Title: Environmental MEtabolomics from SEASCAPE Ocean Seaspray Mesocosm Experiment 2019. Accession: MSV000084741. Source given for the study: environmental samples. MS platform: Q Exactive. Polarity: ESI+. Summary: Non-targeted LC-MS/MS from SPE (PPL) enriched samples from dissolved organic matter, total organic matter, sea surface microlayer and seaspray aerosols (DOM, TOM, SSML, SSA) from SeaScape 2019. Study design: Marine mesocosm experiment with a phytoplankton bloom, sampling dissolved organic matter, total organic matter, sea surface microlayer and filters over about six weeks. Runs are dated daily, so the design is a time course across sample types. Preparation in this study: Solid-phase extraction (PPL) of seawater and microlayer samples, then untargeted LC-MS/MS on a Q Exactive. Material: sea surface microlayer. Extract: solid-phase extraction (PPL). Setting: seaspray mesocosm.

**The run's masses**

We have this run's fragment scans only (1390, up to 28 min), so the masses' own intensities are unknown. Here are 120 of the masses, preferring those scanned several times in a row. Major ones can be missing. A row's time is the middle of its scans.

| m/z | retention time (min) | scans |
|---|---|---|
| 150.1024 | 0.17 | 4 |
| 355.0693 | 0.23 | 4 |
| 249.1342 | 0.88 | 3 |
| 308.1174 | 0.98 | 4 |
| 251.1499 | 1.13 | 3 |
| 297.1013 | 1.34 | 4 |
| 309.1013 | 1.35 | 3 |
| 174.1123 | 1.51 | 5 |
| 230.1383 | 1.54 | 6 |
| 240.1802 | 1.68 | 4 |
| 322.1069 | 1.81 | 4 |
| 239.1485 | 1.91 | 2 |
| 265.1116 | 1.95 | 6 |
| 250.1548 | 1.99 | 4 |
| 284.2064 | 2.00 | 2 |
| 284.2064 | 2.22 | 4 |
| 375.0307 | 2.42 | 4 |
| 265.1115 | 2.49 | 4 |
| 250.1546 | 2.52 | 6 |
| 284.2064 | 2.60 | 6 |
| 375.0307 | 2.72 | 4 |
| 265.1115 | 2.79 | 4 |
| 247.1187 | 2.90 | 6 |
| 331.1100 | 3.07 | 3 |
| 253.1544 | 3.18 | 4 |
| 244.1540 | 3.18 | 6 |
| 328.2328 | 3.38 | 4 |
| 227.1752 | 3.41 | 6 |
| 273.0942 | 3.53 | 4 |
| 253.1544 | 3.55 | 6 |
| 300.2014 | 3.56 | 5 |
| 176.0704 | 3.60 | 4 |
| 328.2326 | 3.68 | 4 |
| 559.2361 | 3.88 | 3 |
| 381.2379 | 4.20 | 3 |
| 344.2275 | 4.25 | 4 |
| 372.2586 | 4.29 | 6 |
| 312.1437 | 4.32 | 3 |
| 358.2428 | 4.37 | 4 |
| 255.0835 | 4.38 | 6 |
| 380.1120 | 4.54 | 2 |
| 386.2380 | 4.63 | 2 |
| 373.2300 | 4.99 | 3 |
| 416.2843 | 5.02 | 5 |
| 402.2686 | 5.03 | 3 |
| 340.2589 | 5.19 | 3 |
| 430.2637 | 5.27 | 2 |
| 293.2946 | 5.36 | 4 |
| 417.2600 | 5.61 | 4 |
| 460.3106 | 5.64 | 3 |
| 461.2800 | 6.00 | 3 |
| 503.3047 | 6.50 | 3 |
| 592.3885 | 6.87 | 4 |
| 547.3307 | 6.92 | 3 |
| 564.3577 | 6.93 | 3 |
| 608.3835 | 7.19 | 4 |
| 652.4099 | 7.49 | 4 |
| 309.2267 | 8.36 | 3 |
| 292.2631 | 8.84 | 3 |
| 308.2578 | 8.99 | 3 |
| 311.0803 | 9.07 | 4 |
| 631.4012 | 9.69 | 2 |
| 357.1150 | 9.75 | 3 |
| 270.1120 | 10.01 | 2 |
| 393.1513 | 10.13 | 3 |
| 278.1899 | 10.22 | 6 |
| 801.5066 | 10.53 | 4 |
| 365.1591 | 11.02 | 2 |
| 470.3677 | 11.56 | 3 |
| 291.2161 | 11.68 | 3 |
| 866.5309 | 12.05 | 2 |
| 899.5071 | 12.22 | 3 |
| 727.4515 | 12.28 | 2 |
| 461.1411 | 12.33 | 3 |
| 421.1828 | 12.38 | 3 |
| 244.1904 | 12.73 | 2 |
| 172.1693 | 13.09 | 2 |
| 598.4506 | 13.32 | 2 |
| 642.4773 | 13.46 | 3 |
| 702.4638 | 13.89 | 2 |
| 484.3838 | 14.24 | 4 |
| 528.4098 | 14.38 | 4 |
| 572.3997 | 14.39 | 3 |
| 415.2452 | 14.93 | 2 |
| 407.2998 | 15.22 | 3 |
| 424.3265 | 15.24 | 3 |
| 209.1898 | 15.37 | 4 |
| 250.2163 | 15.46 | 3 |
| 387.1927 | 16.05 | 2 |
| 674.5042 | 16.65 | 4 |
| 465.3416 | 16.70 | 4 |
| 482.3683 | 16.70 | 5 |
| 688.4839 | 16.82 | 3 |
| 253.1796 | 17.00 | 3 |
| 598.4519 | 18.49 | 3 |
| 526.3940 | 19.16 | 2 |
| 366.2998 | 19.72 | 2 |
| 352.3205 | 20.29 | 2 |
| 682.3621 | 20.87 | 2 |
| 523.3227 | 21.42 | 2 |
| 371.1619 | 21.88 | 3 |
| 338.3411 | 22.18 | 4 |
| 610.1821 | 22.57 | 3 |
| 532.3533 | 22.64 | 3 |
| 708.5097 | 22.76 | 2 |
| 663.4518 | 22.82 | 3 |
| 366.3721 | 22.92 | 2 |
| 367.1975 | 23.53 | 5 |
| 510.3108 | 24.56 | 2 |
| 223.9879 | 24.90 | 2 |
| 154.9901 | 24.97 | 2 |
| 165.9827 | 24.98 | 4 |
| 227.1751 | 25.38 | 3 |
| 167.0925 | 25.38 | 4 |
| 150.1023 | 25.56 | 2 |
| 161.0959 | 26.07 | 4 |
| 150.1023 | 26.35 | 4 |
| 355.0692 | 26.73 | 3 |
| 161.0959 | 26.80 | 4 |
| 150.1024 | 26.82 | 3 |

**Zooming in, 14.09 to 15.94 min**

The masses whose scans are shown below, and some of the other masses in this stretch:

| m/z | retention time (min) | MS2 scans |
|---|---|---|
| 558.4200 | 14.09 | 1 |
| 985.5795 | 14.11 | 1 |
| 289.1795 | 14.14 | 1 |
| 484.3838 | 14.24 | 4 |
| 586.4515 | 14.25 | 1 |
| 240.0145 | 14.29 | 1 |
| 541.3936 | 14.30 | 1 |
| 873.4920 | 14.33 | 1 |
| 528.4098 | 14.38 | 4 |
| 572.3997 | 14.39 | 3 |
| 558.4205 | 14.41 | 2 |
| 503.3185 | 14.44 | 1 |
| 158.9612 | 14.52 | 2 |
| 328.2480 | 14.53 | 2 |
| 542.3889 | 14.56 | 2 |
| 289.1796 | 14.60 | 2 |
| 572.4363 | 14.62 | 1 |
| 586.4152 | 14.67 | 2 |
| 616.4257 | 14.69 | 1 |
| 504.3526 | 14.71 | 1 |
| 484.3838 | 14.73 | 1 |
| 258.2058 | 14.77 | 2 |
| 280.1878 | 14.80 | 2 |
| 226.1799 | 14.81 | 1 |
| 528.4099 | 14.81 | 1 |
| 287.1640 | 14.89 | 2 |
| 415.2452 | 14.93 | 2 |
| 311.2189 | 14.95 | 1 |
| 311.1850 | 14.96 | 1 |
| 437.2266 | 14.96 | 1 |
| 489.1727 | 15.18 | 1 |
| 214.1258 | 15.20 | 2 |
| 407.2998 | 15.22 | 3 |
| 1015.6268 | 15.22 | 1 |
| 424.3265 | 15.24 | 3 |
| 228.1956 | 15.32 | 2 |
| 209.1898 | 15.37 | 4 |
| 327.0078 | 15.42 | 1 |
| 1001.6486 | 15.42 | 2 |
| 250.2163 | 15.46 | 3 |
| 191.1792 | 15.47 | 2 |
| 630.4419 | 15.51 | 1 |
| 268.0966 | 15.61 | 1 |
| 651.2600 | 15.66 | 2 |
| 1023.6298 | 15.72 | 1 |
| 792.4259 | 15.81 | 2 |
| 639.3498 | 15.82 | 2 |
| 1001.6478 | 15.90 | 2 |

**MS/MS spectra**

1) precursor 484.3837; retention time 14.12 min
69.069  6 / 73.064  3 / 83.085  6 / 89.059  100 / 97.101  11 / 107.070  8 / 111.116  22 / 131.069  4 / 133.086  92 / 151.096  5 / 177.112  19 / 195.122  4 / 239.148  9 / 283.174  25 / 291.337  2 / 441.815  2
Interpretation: C24H54NO8+; most likely C24H50O8 as [M+NH4]+. No structure assigned.
Annotated peaks:
  283.174: C12H27O7+
  239.148: C10H23O6+
  195.122: C8H19O5+
  177.112: C8H17O4+
  151.096: C6H15O4+
  133.086: C6H13O3+
  111.116: C8H15+
  107.070: C4H11O3+
  97.101: C7H13+
  89.059: C4H9O2+
  83.085: C6H11+
  69.069: C5H9+
Ranked candidates for C24H50O8 [M+NH4]+:
  0.26 OCCCCCCCCCCCCOCCOCCOCCOCCOCCOCCO
  0.06 CCCCCCCCCCC(O)COCCOCCOCCOCCOCCOCCO
  0.68 not listed

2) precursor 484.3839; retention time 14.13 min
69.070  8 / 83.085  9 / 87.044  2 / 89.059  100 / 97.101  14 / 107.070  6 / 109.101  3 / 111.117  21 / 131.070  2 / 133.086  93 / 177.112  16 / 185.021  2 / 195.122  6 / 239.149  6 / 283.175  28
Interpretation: C24H54NO8+; most likely C24H50O8 as [M+NH4]+. No structure assigned.
Annotated peaks:
  283.175: C12H27O7+
  239.149: C10H23O6+
  195.122: C8H19O5+
  177.112: C8H17O4+
  133.086: C6H13O3+
  111.117: C8H15+
  107.070: C4H11O3+
  97.101: C7H13+
  89.059: C4H9O2+
  83.085: C6H11+
  69.070: C5H9+
Ranked candidates for C24H50O8 [M+NH4]+:
  0.26 OCCCCCCCCCCCCOCCOCCOCCOCCOCCOCCO
  0.06 CCCCCCCCCCC(O)COCCOCCOCCOCCOCCOCCO
  0.68 not listed

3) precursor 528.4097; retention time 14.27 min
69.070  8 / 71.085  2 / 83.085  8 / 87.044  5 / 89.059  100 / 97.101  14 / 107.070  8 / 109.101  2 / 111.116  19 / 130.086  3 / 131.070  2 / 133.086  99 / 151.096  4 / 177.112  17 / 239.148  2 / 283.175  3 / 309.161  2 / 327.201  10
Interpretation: C26H58NO9+; most likely C26H54O9 as [M+NH4]+. No structure assigned.
Annotated peaks:
  327.201: C14H31O8+
  177.112: C8H17O4+
  133.086: C6H13O3+
  111.116: C8H15+
  107.070: C4H11O3+
  97.101: C7H13+
  89.059: C4H9O2+
  87.044: C4H7O2+
  83.085: C6H11+
  69.070: C5H9+
Ranked candidates for C26H54O9 [M+NH4]+:
  0.15 CCCCCCCCCCC(O)COCCOCCOCCOCCOCCOCCOCCO
  0.05 OCCCCCCCCCCCCOCCOCCOCCOCCOCCOCCOCCO (in silico)
  0.03 CCCCCCCCCCCC(O)OCCOCCOCCOCCOCCOCCOCCO (in silico)
  0.77 not listed

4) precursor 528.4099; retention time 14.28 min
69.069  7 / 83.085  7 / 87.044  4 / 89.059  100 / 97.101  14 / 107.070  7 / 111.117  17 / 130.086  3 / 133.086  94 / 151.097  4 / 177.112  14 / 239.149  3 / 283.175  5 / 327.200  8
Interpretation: C26H58NO9+; most likely C26H54O9 as [M+NH4]+. No structure assigned.
Annotated peaks:
  327.200: C14H31O8+
  283.175: C12H27O7+
  177.112: C8H17O4+
  151.097: C6H15O4+
  133.086: C6H13O3+
  111.117: C8H15+
  107.070: C4H11O3+
  97.101: C7H13+
  89.059: C4H9O2+
  87.044: C4H7O2+
  83.085: C6H11+
  69.069: C5H9+
Ranked candidates for C26H54O9 [M+NH4]+:
  0.15 CCCCCCCCCCC(O)COCCOCCOCCOCCOCCOCCOCCO
  0.05 OCCCCCCCCCCCCOCCOCCOCCOCCOCCOCCOCCO (in silico)
  0.03 CCCCCCCCCCCC(O)OCCOCCOCCOCCOCCOCCOCCO (in silico)
  0.77 not listed

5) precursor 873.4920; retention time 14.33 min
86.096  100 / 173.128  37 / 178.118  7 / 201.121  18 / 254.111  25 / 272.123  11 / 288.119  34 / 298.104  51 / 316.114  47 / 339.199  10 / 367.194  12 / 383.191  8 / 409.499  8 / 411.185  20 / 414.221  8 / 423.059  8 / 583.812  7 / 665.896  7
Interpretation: Low-mass fragments fit 173.128 C8H17N2O2+, 86.096 C5H12N+.

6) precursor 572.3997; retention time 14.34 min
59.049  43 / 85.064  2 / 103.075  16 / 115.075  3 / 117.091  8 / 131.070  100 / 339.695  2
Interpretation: C27H58NO11+; most likely C27H54O11 as [M+NH4]+. No structure assigned.
Annotated peaks:
  131.070: C6H11O3+
  117.091: C6H13O2+
  103.075: C5H11O2+
  59.049: C3H7O+
Ranked candidates for C27H54O11 [M+NH4]+:
  0.10 CC(O)COC(C)COC(C)COC(C)COC(C)COC(C)COC(C)COC(C)COC(C)C(=O)O (in silico)
  0.08 CC(O)COC(C)COC(C)COC(C)C(=O)OC(C)COC(C)COC(C)COC(C)COC(C)CO
  0.07 CC(O)COC(C)COC(C)COC(C)COC(C)COC(C)COC(C)COC(C)COCCC(=O)O
  0.75 not listed

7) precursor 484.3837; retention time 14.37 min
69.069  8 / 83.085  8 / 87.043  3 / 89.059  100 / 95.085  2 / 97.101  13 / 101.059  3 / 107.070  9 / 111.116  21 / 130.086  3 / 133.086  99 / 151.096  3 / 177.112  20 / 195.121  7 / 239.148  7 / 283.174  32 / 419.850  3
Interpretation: C24H54NO8+; most likely C24H50O8 as [M+NH4]+. No structure assigned.
Annotated peaks:
  283.174: C12H27O7+
  239.148: C10H23O6+
  195.121: C8H19O5+
  177.112: C8H17O4+
  133.086: C6H13O3+
  111.116: C8H15+
  107.070: C4H11O3+
  97.101: C7H13+
  89.059: C4H9O2+
  83.085: C6H11+
  69.069: C5H9+
Ranked candidates for C24H50O8 [M+NH4]+:
  0.26 OCCCCCCCCCCCCOCCOCCOCCOCCOCCOCCO
  0.06 CCCCCCCCCCC(O)COCCOCCOCCOCCOCCOCCO
  0.68 not listed

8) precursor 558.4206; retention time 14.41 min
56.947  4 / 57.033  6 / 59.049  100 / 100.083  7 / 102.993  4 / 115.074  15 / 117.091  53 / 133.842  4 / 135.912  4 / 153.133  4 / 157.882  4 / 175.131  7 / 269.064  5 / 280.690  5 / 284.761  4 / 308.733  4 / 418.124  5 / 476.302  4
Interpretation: [M+NH4]+ of C27H56O10, probably PPG (9), CC(O)COC(C)COC(C)COC(C)COC(C)COC(C)COC(C)COC(C)COC(C)CO. Likely class: Organooxygen compounds. A better scan would help confirm this.
Annotated peaks:
  117.091: C6H13O2+
  115.074: C6H11O2+
  59.049: C3H7O+
  57.033: C3H5O+
Ranked candidates for C27H56O10 [M+NH4]+:
  0.87 PPG (9), CC(O)COC(C)COC(C)COC(C)COC(C)COC(C)COC(C)COC(C)COC(C)CO
  0.13 not listed

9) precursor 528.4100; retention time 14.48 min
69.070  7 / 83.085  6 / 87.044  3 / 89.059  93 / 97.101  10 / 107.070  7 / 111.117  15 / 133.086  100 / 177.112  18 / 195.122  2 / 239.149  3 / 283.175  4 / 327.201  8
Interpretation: C26H58NO9+; most likely C26H54O9 as [M+NH4]+. No structure assigned.
Annotated peaks:
  327.201: C14H31O8+
  283.175: C12H27O7+
  177.112: C8H17O4+
  133.086: C6H13O3+
  111.117: C8H15+
  107.070: C4H11O3+
  97.101: C7H13+
  89.059: C4H9O2+
  83.085: C6H11+
  69.070: C5H9+
Ranked candidates for C26H54O9 [M+NH4]+:
  0.15 CCCCCCCCCCC(O)COCCOCCOCCOCCOCCOCCOCCO
  0.05 OCCCCCCCCCCCCOCCOCCOCCOCCOCCOCCOCCO (in silico)
  0.03 CCCCCCCCCCCC(O)OCCOCCOCCOCCOCCOCCOCCO (in silico)
  0.77 not listed

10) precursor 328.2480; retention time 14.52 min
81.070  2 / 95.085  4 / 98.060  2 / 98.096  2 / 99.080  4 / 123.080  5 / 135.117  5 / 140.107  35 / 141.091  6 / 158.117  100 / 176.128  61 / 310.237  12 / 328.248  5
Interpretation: Level 2: C18H33NO4 | [M+H]+ | C1(O)CC(=O)OC(C)CCCCCCCC(=O)NC1CC(C)C.
Annotated peaks:
  328.248: precursor
  310.237: C18H32NO3+ (loss of H2O)
  176.128: C8H18NO3+
  158.117: C8H16NO2+
  140.107: C8H14NO+
  135.117: C10H15+
  123.080: C8H11O+

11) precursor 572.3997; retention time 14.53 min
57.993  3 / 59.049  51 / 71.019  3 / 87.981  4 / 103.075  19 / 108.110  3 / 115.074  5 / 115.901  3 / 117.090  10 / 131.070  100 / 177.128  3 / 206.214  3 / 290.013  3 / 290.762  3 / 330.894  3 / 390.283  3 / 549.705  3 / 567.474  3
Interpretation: C27H58NO11+; most likely C27H54O11 as [M+NH4]+. No structure assigned.
Annotated peaks:
  131.070: C6H11O3+
  117.090: C6H13O2+
  115.074: C6H11O2+
  103.075: C5H11O2+
  59.049: C3H7O+
Ranked candidates for C27H54O11 [M+NH4]+:
  0.10 CC(O)COC(C)COC(C)COC(C)COC(C)COC(C)COC(C)COC(C)COC(C)C(=O)O (in silico)
  0.08 CC(O)COC(C)COC(C)COC(C)C(=O)OC(C)COC(C)COC(C)COC(C)COC(C)CO
  0.07 CC(O)COC(C)COC(C)COC(C)COC(C)COC(C)COC(C)COC(C)COCCC(=O)O
  0.75 not listed

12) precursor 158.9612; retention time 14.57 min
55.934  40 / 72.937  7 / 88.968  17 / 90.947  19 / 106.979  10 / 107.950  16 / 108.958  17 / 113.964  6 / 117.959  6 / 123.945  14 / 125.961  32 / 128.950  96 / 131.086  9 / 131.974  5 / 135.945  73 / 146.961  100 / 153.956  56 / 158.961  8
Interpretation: Likely inorganic or metal-containing ion.

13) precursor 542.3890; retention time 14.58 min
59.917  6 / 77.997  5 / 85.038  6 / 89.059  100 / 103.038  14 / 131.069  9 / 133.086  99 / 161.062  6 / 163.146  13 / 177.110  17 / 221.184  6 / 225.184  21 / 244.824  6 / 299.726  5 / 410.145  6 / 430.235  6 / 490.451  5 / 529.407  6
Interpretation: C26H56NO10+; most likely C26H52O10 as [M+NH4]+. No structure assigned. A better scan would help confirm this.
Annotated peaks:
  225.184: C14H25O2+
  133.086: C6H13O3+
  131.069: C6H11O3+
  103.038: C4H7O3+
  89.059: C4H9O2+

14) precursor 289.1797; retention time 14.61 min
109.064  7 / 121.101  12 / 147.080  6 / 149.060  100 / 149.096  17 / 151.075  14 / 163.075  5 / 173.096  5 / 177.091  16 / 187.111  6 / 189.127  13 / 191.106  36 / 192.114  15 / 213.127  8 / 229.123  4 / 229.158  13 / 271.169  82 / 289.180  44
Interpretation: Composition C18H25O3+; not identified further.
Annotated peaks:
  289.180: precursor
  271.169: C18H23O2+ (loss of H2O)
  229.158: C16H21O+ (loss of C2H4O2)
  213.127: C15H17O+ (loss of C3H8O2)
  192.114: C12H16O2+•
  191.106: C12H15O2+ (loss of C6H10O)
  189.127: C13H17O+
  187.111: C13H15O+
  177.091: C11H13O2+
  173.096: C12H13O+
  163.075: C10H11O2+
  151.075: C9H11O2+
  149.096: C10H13O+
  149.060: C9H9O2+
  147.080: C10H11O+
  121.101: C9H13+
  109.064: C7H9O+

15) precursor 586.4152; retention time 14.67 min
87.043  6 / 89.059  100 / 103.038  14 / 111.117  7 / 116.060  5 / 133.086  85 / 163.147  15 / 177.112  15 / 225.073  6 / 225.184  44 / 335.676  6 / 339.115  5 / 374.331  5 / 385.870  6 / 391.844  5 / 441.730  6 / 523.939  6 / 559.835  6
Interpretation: C28H60NO11+; most likely C28H56O11 as [M+NH4]+. No structure assigned.
Annotated peaks:
  225.184: C14H25O2+
  177.112: C8H17O4+
  163.147: C12H19+
  133.086: C6H13O3+
  111.117: C8H15+
  103.038: C4H7O3+
  89.059: C4H9O2+
  87.043: C4H7O2+

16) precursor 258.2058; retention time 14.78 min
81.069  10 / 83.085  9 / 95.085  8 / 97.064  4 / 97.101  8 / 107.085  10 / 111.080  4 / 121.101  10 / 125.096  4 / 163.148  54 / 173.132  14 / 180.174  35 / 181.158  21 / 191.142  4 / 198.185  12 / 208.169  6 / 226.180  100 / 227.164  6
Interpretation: C14H28NO3+; most likely C14H27NO3 as [M+H]+. No structure assigned.
Annotated peaks:
  227.164: C13H23O3+ (loss of CH5N)
  226.180: C13H24NO2+ (loss of CH4O)
  208.169: C13H22NO+
  198.185: C12H24NO+ (loss of C2H4O2)
  191.142: C13H19O+
  181.158: C12H21O+ (loss of C2H7NO2)
  180.174: C12H22N+ (loss of C2H6O3)
  173.132: C13H17+
  163.148: C12H19+
  125.096: C8H13O+
  121.101: C9H13+
  111.080: C7H11O+
  107.085: C8H11+
  97.101: C7H13+
  97.064: C6H9O+
  95.085: C7H11+
  83.085: C6H11+
  81.069: C6H9+
Ranked candidates for C14H27NO3 [M+H]+:
  0.09 COC(=O)CCCCCCCCCCCC(N)=O (in silico)
  0.03 14-amino-14-oxotetradecanoic acid, NC(=O)CCCCCCCCCCCCC(=O)O (in silico)
  0.88 not listed

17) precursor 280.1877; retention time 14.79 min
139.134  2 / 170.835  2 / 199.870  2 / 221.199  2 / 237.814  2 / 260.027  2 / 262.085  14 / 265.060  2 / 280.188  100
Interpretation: Appears at about the same time as scan 16, and together they fit one molecule, C14H27NO3, as [M+H]+ there and [M+Na]+ here. The ion is then C14H27NNaO3+.

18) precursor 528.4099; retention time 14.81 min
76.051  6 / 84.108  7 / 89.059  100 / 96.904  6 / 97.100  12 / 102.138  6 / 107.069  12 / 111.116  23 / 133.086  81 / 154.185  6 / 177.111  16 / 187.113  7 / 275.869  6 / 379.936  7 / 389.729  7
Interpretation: C26H58NO9+; most likely C26H54O9 as [M+NH4]+. No structure assigned.
Annotated peaks:
  177.111: C8H17O4+
  133.086: C6H13O3+
  111.116: C8H15+
  97.100: C7H13+
  89.059: C4H9O2+
Ranked candidates for C26H54O9 [M+NH4]+:
  0.15 CCCCCCCCCCC(O)COCCOCCOCCOCCOCCOCCOCCO
  0.05 OCCCCCCCCCCCCOCCOCCOCCOCCOCCOCCOCCO (in silico)
  0.03 CCCCCCCCCCCC(O)OCCOCCOCCOCCOCCOCCOCCO (in silico)
  0.77 not listed

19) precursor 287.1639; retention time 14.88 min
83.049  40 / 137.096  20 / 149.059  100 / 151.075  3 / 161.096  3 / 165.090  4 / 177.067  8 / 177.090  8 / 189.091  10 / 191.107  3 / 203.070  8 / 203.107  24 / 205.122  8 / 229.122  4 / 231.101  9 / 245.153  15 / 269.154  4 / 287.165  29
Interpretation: Composition C18H23O3+; not identified further.
Annotated peaks:
  287.165: precursor
  269.154: C18H21O2+ (loss of H2O)
  245.153: C16H21O2+ (loss of C2H2O)
  231.101: C14H15O3+ (loss of C4H8)
  205.122: C13H17O2+ (loss of C5H6O)
  203.107: C13H15O2+ (loss of C5H8O)
  203.070: C12H11O3+ (loss of C6H12)
  189.091: C12H13O2+ (loss of C6H10O)
  177.090: C11H13O2+
  165.090: C10H13O2+
  149.059: C9H9O2+
  137.096: C9H13O+
  83.049: C5H7O+

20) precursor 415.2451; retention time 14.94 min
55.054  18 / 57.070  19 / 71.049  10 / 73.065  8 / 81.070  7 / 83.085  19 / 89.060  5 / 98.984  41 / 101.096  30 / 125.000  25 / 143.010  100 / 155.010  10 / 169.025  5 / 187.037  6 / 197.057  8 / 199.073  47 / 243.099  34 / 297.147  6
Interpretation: C18H40O8P+; most likely C18H39O8P as [M+H]+. No structure assigned.
Annotated peaks:
  243.099: C8H20O6P+
  199.073: C6H16O5P+
  197.057: C6H14O5P+
  187.037: C4H12O6P+
  169.025: C4H10O5P+
  155.010: C3H8O5P+
  143.010: C2H8O5P+
  125.000: C2H6O4P+
  101.096: C6H13O+
  98.984: H4O4P+
  89.060: C4H9O2+
  83.085: C6H11+
  81.070: C6H9+
  73.065: C4H9O+
  71.049: C4H7O+
  57.070: C4H9+
  55.054: C4H7+

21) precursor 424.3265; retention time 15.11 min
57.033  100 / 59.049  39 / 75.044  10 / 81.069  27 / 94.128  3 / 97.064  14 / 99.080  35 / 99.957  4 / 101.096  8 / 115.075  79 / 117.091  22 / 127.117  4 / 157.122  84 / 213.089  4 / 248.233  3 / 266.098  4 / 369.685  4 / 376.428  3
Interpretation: [M+NH4]+ of C21H42O7; best candidate, uncertain: C=CCOCC(C)OCC(C)OCC(C)OCC(C)OCC(C)OCC(C)O. Likely class: Organooxygen compounds.
Annotated peaks:
  157.122: C9H17O2+
  117.091: C6H13O2+
  115.075: C6H11O2+
  101.096: C6H13O+
  99.080: C6H11O+
  97.064: C6H9O+
  81.069: C6H9+
  75.044: C3H7O2+
  59.049: C3H7O+
  57.033: C3H5O+
Ranked candidates for C21H42O7 [M+NH4]+:
  0.62 C=CCOCC(C)OCC(C)OCC(C)OCC(C)OCC(C)OCC(C)O
  0.03 C=CCOC(C)COC(C)COC(C)COC(C)COC(C)COC(C)CO (in silico)
  0.35 not listed

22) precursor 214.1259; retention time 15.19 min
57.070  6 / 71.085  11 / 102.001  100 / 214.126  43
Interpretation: [M+H]+ of C11H19NOS: Octhilinone, CCCCCCCCn1sccc1=O.
Annotated peaks:
  214.126: precursor
  102.001: C3H4NOS+
  71.085: C5H11+
  57.070: C4H9+
Ranked candidates for C11H19NOS [M+H]+:
  0.97 Octhilinone, CCCCCCCCn1sccc1=O
  0.03 not listed

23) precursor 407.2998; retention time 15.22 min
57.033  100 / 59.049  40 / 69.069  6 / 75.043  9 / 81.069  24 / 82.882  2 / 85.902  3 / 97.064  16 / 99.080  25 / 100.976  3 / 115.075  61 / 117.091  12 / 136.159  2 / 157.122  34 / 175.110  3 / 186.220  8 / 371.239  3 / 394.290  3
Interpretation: Comes out with scan 21, and together they fit one molecule, C21H42O7, as [M+NH4]+ there and [M+H]+ here. [M+H]+ of C21H42O7; best candidate, uncertain: C=CCOCC(C)OCC(C)OCC(C)OCC(C)OCC(C)OCC(C)O. Likely class: Organooxygen compounds.
Annotated peaks:
  157.122: C9H17O2+
  117.091: C6H13O2+
  115.075: C6H11O2+
  99.080: C6H11O+
  97.064: C6H9O+
  81.069: C6H9+
  75.043: C3H7O2+
  69.069: C5H9+
  59.049: C3H7O+
  57.033: C3H5O+
Ranked candidates for C21H42O7 [M+H]+:
  0.55 C=CCOCC(C)OCC(C)OCC(C)OCC(C)OCC(C)OCC(C)O
  0.45 not listed

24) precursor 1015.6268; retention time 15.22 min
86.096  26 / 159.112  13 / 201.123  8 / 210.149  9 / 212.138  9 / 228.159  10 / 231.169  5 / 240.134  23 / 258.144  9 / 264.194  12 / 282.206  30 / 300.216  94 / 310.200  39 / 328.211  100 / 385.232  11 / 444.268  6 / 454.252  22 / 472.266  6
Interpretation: Low-mass fragments fit 159.112 C7H15N2O2+, 86.096 C5H12N+.

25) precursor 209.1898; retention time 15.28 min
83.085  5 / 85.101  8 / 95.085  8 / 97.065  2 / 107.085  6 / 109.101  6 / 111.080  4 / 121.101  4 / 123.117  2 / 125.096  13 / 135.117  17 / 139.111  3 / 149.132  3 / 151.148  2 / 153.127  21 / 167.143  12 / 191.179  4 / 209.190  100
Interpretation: Composition C14H25O+; not identified further.
Annotated peaks:
  209.190: precursor
  191.179: C14H23+ (loss of H2O)
  167.143: C11H19O+ (loss of C3H6)
  153.127: C10H17O+ (loss of C4H8)
  151.148: C11H19+ (loss of C3H6O)
  149.132: C11H17+ (loss of C3H8O)
  139.111: C9H15O+ (loss of C5H10)
  135.117: C10H15+ (loss of C4H10O)
  125.096: C8H13O+ (loss of C6H12)
  123.117: C9H15+ (loss of C5H10O)
  121.101: C9H13+ (loss of C5H12O)
  111.080: C7H11O+ (loss of C7H14)
  109.101: C8H13+
  107.085: C8H11+
  97.065: C6H9O+
  95.085: C7H11+
  85.101: C6H13+
  83.085: C6H11+

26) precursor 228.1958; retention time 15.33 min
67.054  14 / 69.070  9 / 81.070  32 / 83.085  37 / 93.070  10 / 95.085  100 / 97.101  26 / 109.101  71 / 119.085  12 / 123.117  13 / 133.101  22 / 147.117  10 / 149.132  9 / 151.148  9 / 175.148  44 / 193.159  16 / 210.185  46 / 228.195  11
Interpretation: Composition C13H26NO2+; not identified further. Likely class: Fatty Acyls.
Annotated peaks:
  228.195: precursor
  210.185: C13H24NO+ (loss of H2O)
  193.159: C13H21O+ (loss of H2O + NH3)
  175.148: C13H19+ (loss of 2 H2O + NH3)
  151.148: C11H19+ (loss of C2H7NO2)
  149.132: C11H17+
  147.117: C11H15+
  133.101: C10H13+
  123.117: C9H15+
  119.085: C9H11+
  109.101: C8H13+
  97.101: C7H13+
  95.085: C7H11+
  93.070: C7H9+
  83.085: C6H11+
  81.070: C6H9+
  69.070: C5H9+
  67.054: C5H7+

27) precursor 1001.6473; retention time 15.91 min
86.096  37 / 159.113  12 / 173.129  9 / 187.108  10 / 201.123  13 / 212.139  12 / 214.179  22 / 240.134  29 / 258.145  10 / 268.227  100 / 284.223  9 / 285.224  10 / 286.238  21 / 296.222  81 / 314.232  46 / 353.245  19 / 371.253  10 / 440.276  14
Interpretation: Low-mass fragments fit 159.113 C7H15N2O2+, 86.096 C5H12N+.

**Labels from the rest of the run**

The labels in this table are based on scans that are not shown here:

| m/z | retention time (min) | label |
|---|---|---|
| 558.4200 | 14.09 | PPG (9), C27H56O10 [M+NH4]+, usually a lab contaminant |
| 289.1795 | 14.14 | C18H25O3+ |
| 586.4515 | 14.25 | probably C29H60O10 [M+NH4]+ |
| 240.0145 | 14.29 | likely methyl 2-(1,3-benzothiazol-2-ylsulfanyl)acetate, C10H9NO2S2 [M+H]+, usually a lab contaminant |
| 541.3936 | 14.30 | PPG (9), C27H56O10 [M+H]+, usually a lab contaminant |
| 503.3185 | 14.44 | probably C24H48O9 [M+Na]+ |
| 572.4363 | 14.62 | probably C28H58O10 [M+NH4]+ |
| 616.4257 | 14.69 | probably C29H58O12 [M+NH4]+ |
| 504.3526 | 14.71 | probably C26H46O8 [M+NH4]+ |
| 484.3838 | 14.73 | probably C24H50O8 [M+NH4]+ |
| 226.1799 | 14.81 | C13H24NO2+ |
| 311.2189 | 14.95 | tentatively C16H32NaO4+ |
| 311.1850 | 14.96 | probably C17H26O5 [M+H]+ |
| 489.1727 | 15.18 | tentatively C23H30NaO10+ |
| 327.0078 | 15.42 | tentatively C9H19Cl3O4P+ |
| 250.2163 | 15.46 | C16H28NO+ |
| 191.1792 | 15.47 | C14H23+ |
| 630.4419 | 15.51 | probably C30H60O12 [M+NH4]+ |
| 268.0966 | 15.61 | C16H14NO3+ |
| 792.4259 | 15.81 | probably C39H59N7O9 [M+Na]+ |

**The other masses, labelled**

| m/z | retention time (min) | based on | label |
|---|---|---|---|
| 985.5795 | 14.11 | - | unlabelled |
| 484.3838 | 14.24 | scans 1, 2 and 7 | probably C24H50O8 [M+NH4]+ |
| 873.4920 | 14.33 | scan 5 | unlabelled |
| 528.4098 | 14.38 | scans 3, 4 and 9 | probably C26H54O9 [M+NH4]+ |
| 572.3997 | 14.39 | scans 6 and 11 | probably C27H54O11 [M+NH4]+ |
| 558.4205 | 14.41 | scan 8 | likely PPG (9), C27H56O10 [M+NH4]+, usually a lab contaminant |
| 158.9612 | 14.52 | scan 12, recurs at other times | probably an inorganic or metal-containing ion (perhaps background, or a peak's tail) |
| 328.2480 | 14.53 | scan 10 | putatively CC(C)CC1NC(=O)CCCCCCCC(C)OC(=O)CC1O, C18H33NO4 [M+H]+ |
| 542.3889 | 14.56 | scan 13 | probably C26H52O10 [M+NH4]+ |
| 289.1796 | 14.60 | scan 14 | C18H25O3+ |
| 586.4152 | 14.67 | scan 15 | probably C28H56O11 [M+NH4]+ |
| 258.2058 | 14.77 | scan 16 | probably C14H27NO3 [M+H]+ |
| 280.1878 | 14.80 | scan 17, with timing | probably [M+Na]+ of the molecule that gives 258.2058 (C14H27NO3) |
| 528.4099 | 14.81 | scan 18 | probably C26H54O9 [M+NH4]+ |
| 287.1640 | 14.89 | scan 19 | C18H23O3+ |
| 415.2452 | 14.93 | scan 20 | probably C18H39O8P [M+H]+ |
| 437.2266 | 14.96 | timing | probably [M+Na]+ of the molecule that gives 415.2452 (C18H39O8P) |
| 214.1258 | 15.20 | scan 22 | Octhilinone, C11H19NOS [M+H]+, usually a lab contaminant |
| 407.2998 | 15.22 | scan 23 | tentatively C=CCOCC(C)OCC(C)OCC(C)OCC(C)OCC(C)OCC(C)O, C21H42O7 [M+H]+, usually a lab contaminant |
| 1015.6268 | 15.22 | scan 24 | unlabelled |
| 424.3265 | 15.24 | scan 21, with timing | probably [M+NH4]+ of the molecule that gives 407.2998 (tentatively C=CCOCC(C)OCC(C)OCC(C)OCC(C)OCC(C)OCC(C)O), usually a lab contaminant |
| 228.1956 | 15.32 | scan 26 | C13H26NO2+ |
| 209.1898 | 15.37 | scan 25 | C14H25O+ |
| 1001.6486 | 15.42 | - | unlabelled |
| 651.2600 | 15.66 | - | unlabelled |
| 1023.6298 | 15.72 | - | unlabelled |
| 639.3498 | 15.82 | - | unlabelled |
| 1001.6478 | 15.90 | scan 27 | unlabelled |

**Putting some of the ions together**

- At 14.77 min, 2 masses probably come from one molecule, C14H27NO3: 258.2058 [M+H]+ and 280.1878 [M+Na]+.
- At 14.93 min, 2 masses probably come from one molecule, C18H39O8P: 415.2452 [M+H]+ and 437.2266 [M+Na]+.
- At 15.22 min, 2 masses probably come from one molecule, tentatively C=CCOCC(C)OCC(C)OCC(C)OCC(C)OCC(C)OCC(C)O (C21H42O7), usually a lab contaminant: 407.2998 [M+H]+ and 424.3265 [M+NH4]+.